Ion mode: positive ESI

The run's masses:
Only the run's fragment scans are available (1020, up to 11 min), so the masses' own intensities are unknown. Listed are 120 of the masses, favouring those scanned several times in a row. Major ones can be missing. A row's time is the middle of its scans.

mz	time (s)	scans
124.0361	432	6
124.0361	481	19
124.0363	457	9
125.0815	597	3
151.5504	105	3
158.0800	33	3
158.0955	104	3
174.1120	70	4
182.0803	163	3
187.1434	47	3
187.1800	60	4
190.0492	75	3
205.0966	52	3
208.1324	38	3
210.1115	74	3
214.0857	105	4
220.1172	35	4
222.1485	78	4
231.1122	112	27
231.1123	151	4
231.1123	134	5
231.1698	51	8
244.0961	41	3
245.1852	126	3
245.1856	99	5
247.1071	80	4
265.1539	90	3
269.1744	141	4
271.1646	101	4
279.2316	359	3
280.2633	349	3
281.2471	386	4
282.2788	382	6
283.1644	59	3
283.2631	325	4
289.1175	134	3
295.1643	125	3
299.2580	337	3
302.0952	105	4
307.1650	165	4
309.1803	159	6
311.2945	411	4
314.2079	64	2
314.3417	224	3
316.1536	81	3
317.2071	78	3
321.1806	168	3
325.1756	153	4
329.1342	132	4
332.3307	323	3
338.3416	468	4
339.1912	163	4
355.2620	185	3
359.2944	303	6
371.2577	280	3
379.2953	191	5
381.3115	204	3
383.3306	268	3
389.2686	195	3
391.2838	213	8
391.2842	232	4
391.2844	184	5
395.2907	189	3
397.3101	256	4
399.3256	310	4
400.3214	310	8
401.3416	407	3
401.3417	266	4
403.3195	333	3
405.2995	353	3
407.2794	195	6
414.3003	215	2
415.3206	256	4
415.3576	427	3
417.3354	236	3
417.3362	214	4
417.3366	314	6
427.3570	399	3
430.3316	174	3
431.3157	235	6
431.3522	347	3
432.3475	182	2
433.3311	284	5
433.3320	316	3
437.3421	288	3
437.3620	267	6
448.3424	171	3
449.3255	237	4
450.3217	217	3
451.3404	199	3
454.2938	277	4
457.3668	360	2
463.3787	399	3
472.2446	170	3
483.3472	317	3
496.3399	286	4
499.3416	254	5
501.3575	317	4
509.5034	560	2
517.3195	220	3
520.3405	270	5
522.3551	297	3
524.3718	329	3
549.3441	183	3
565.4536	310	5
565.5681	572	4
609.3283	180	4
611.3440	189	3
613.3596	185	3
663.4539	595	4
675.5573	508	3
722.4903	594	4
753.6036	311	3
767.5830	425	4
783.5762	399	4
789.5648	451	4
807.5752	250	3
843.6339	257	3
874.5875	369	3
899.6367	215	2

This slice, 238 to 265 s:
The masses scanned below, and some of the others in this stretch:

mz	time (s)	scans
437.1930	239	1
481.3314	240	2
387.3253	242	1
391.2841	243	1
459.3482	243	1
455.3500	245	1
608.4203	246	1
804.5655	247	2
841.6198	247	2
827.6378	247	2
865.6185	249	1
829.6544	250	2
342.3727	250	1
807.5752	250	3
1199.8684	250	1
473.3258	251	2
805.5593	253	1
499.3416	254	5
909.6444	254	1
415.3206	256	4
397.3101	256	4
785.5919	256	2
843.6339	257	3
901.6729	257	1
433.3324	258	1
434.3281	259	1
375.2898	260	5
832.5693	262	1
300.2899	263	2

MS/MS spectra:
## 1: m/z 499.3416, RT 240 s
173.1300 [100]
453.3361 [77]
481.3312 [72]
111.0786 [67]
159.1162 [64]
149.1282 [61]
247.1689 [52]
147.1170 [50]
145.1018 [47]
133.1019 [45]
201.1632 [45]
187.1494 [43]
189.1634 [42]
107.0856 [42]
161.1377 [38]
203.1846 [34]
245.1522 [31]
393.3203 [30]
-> C31H47O5+; most likely C31H46O5 as [M+H]+. No structure assigned.

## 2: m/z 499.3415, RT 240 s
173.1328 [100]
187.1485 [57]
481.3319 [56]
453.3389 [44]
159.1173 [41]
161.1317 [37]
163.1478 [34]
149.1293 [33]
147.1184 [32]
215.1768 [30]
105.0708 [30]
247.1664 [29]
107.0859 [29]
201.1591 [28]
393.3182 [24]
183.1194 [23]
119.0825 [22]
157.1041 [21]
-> Composition C31H47O5+; not identified further.

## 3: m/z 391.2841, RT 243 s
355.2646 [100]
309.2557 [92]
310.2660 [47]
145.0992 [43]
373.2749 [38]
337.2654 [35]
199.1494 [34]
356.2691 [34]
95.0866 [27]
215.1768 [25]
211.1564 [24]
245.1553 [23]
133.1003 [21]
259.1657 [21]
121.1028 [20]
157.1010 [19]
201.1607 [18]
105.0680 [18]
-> Composition C24H39O4+; not identified further. Much of the strong signal is not assigned to this ion.

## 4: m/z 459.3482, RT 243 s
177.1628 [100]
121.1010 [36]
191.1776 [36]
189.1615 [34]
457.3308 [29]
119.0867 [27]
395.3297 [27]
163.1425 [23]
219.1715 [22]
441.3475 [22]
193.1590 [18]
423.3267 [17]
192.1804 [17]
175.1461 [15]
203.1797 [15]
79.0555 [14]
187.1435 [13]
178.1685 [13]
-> Tentative composition C29H47O4+.

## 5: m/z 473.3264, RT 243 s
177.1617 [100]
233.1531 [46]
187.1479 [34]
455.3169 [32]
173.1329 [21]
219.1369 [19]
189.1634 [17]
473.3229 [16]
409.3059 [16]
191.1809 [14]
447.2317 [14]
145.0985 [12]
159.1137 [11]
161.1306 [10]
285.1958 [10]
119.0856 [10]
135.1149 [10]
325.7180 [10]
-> Tentative composition C29H45O5+.

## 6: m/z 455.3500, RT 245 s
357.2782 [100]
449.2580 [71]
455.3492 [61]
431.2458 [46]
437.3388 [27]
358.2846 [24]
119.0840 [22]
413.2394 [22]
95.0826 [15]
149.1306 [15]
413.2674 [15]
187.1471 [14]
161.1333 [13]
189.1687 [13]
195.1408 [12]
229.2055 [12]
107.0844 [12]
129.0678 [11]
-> Tentative composition C30H47O3+. Much of the strong signal is not assigned to this ion.

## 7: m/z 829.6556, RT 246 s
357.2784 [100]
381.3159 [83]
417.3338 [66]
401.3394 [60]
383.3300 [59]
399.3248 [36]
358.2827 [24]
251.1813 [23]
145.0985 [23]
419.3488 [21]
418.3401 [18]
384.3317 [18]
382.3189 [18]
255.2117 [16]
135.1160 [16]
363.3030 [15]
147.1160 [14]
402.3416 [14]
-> By mass alone: 147.1160 C11H15+, 135.1160 C10H15+. Formula: undetermined. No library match.

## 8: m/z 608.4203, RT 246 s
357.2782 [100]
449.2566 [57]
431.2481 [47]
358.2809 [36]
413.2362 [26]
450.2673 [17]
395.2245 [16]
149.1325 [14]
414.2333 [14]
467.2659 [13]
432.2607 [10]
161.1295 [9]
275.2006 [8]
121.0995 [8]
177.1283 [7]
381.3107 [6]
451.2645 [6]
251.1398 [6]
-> By mass alone: 149.1325 C11H17+. Formula: undetermined. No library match.

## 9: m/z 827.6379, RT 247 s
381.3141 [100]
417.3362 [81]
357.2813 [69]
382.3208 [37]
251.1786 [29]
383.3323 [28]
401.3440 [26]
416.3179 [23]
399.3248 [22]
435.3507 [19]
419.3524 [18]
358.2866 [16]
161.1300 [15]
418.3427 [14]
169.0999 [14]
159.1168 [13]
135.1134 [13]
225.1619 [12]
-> By mass alone: 169.0999 C13H13+, 159.1168 C12H15+. Formula: undetermined. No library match.

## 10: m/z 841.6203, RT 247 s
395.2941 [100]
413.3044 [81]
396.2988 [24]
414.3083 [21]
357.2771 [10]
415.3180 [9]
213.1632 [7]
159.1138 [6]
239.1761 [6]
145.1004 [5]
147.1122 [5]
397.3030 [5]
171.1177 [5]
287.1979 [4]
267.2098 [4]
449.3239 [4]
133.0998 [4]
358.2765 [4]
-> By mass alone: 147.1122 C6H15N2O2+, 145.1004 C11H13+. Formula: undetermined. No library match.

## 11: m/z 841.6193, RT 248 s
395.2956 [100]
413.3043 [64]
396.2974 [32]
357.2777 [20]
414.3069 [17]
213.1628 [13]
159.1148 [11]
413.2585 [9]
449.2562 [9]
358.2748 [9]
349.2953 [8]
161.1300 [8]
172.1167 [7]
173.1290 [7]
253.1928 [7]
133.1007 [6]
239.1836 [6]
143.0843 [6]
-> By mass alone: 143.0843 C11H11+, 133.1007 C10H13+. Formula: undetermined. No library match.

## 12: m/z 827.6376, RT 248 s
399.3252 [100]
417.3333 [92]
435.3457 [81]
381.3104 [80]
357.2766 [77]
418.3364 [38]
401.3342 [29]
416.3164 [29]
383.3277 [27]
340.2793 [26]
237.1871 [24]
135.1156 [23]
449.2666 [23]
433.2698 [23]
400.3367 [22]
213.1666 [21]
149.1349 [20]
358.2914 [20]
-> By mass alone: 135.1156 C10H15+. Formula: undetermined. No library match.

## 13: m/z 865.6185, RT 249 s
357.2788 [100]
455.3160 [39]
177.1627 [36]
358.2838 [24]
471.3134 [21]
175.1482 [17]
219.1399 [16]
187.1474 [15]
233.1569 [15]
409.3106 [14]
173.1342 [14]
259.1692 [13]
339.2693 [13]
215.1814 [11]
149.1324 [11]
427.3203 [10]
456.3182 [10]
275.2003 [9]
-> By mass alone: 149.1324 C11H17+. Formula: undetermined. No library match.

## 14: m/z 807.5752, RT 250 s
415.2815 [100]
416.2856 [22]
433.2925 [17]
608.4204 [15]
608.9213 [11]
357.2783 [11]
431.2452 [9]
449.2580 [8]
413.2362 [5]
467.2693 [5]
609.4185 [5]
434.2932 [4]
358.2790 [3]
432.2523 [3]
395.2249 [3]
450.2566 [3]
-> Composition C48H80NaO8+; not identified further. A better scan would help confirm this. (p = 0.95).
Fragment ions:
  357.2783 = C24H37O2+

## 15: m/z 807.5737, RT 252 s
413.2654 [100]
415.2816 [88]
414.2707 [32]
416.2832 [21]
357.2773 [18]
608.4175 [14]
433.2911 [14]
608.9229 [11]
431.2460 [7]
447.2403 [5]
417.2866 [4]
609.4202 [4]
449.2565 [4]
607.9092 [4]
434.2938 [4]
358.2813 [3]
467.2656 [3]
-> Composition C48H80NaO8+; not identified further. (p = 0.96). Class: Steroids and steroid derivatives.
Fragment ions:
  357.2773 = C24H37O2+

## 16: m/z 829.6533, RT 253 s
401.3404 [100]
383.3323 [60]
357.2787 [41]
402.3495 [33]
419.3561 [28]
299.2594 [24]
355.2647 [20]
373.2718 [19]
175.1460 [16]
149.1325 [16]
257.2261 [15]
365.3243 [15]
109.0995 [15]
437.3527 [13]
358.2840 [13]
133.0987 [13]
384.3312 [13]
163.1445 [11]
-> By mass alone: 149.1325 C11H17+. Formula: undetermined. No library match.

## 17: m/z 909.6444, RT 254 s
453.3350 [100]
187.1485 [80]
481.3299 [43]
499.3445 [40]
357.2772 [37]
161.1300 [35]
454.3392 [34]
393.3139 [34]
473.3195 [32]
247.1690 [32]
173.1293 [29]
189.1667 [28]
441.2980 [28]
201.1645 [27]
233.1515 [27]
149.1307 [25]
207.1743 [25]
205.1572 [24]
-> Formula: undetermined. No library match.

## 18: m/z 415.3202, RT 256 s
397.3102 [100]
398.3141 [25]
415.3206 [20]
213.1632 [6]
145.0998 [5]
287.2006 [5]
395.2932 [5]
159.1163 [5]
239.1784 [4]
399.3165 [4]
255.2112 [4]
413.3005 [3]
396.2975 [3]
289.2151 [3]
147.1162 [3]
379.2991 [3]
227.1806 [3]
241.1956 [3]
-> Composition C27H43O3+; not identified further. (p = 1.00). Class: Steroids and steroid derivatives.
Fragment ions:
  145.0998 = C11H13+
  159.1163 = C12H15+
  213.1632 = C16H21+
  239.1784 = C18H23+ (loss of C9H20O3)
  287.2006 = C19H27O2+ (loss of C8H16O)
  397.3102 = C27H41O2+ (loss of H2O)
  415.3206 = precursor

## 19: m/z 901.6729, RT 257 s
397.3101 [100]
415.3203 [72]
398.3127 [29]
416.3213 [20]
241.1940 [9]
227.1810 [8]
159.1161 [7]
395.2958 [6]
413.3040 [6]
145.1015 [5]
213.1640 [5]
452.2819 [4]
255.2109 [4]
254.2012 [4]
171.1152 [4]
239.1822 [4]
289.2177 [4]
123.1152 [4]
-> Composition C54H93O10+; not identified further. (p = 0.98). Class: Steroids and steroid derivatives.
Fragment ions:
  145.1015 = C11H13+
  159.1161 = C12H15+
  213.1640 = C16H21+
  241.1940 = C18H25+
  255.2109 = C19H27+
  397.3101 = C27H41O2+
  413.3040 = C27H41O3+
  415.3203 = C27H43O3+

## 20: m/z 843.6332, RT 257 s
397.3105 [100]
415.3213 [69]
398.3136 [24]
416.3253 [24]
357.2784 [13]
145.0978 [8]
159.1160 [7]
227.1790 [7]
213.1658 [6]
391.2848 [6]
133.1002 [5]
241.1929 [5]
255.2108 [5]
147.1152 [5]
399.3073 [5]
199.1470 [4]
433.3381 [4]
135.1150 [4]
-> By mass alone: 159.1160 C12H15+, 133.1002 C10H13+. Formula: undetermined. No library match.

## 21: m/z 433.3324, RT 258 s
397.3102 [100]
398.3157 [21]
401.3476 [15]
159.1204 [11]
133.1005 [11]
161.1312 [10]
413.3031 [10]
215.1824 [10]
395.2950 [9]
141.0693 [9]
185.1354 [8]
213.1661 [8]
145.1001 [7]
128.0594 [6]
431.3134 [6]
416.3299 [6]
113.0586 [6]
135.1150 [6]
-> Composition C27H45O4+; not identified further. (p = 0.97). Class: Steroids and steroid derivatives.
Fragment ions:
  113.0586 = C6H9O2+
  133.1005 = C10H13+
  141.0693 = C11H9+
  145.1001 = C11H13+
  161.1312 = C12H17+
  397.3102 = C27H41O2+ (loss of 2 H2O)

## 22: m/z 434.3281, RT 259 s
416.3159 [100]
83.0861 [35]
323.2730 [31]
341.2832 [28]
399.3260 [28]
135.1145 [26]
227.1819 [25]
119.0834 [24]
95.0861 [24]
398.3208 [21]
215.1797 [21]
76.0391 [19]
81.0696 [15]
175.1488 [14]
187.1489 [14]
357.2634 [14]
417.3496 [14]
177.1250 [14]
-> [M+H]+ of C26H43NO4; probably Glycolithocholic acid, CC(CCC(=O)NCC(=O)O)C1CCC2C3CCC4CC(O)CCC4(C)C3CCC12C or a near isomer. (p = 0.88).
Fragment ions:
  76.0391 = C2H6NO2+
  81.0696 = C6H9+
  83.0861 = C6H11+
  95.0861 = C7H11+
  215.1797 = C16H23+
  323.2730 = C24H35+
  341.2832 = C24H37O+ (loss of C2H7NO3)
  357.2634 = C23H35NO2+•
  416.3159 = C26H42NO3+ (loss of H2O)
Structure candidates for C26H43NO4 [M+H]+, most likely first:
  Glycolithocholic acid, CC(CCC(=O)NCC(=O)O)C1CCC2C3CCC4CC(O)CCC4(C)C3CCC12C 26%
  not listed 74%

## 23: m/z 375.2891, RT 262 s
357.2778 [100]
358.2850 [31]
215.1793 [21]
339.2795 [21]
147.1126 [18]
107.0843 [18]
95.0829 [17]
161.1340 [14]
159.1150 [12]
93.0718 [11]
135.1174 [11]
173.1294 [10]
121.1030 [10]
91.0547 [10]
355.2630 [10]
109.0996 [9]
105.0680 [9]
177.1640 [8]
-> Composition C24H39O3+; not identified further. (p = 1.00). Class: Steroids and steroid derivatives.
Fragment ions:
  91.0547 = C7H7+
  107.0843 = C8H11+
  177.1640 = C13H21+ (loss of C11H18O3)
  215.1793 = C16H23+ (loss of C8H16O3)
  357.2778 = C24H37O2+ (loss of H2O)
  358.2850 = C24H38O2+•

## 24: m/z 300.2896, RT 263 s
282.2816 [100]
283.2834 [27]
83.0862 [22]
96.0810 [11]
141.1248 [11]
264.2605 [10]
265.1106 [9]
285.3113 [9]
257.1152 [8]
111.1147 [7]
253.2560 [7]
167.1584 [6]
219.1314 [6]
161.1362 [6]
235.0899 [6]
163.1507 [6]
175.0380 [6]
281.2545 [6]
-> C18H38NO2+; most likely C18H37NO2 as [M+H]+. No structure assigned.

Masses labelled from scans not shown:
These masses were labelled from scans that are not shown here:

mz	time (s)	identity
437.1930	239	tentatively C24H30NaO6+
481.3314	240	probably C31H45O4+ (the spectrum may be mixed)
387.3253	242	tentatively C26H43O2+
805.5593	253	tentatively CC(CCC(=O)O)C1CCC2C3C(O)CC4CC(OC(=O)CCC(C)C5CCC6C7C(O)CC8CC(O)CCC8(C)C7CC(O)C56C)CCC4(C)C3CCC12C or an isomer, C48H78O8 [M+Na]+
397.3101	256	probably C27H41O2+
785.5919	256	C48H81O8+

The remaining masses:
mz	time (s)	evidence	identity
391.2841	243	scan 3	probably C24H39O4+ (the spectrum may be mixed)
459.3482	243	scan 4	tentatively C29H47O4+
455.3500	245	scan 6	tentatively C30H47O3+ (the spectrum may be mixed)
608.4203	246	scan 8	unknown
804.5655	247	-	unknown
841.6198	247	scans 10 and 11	unknown
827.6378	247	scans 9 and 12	unknown
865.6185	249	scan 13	unknown
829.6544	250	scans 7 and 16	unknown
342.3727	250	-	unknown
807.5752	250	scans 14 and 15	probably C48H80NaO8+
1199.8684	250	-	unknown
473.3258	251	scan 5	tentatively C29H45O5+
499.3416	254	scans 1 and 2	probably C31H46O5 [M+H]+
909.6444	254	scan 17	unknown
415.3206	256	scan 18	C27H43O3+
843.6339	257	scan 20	unknown
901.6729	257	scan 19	C54H93O10+
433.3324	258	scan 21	C27H45O4+
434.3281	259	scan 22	likely Glycolithocholic acid or an isomer, C26H43NO4 [M+H]+
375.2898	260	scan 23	C24H39O3+
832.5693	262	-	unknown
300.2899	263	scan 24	probably C18H37NO2 [M+H]+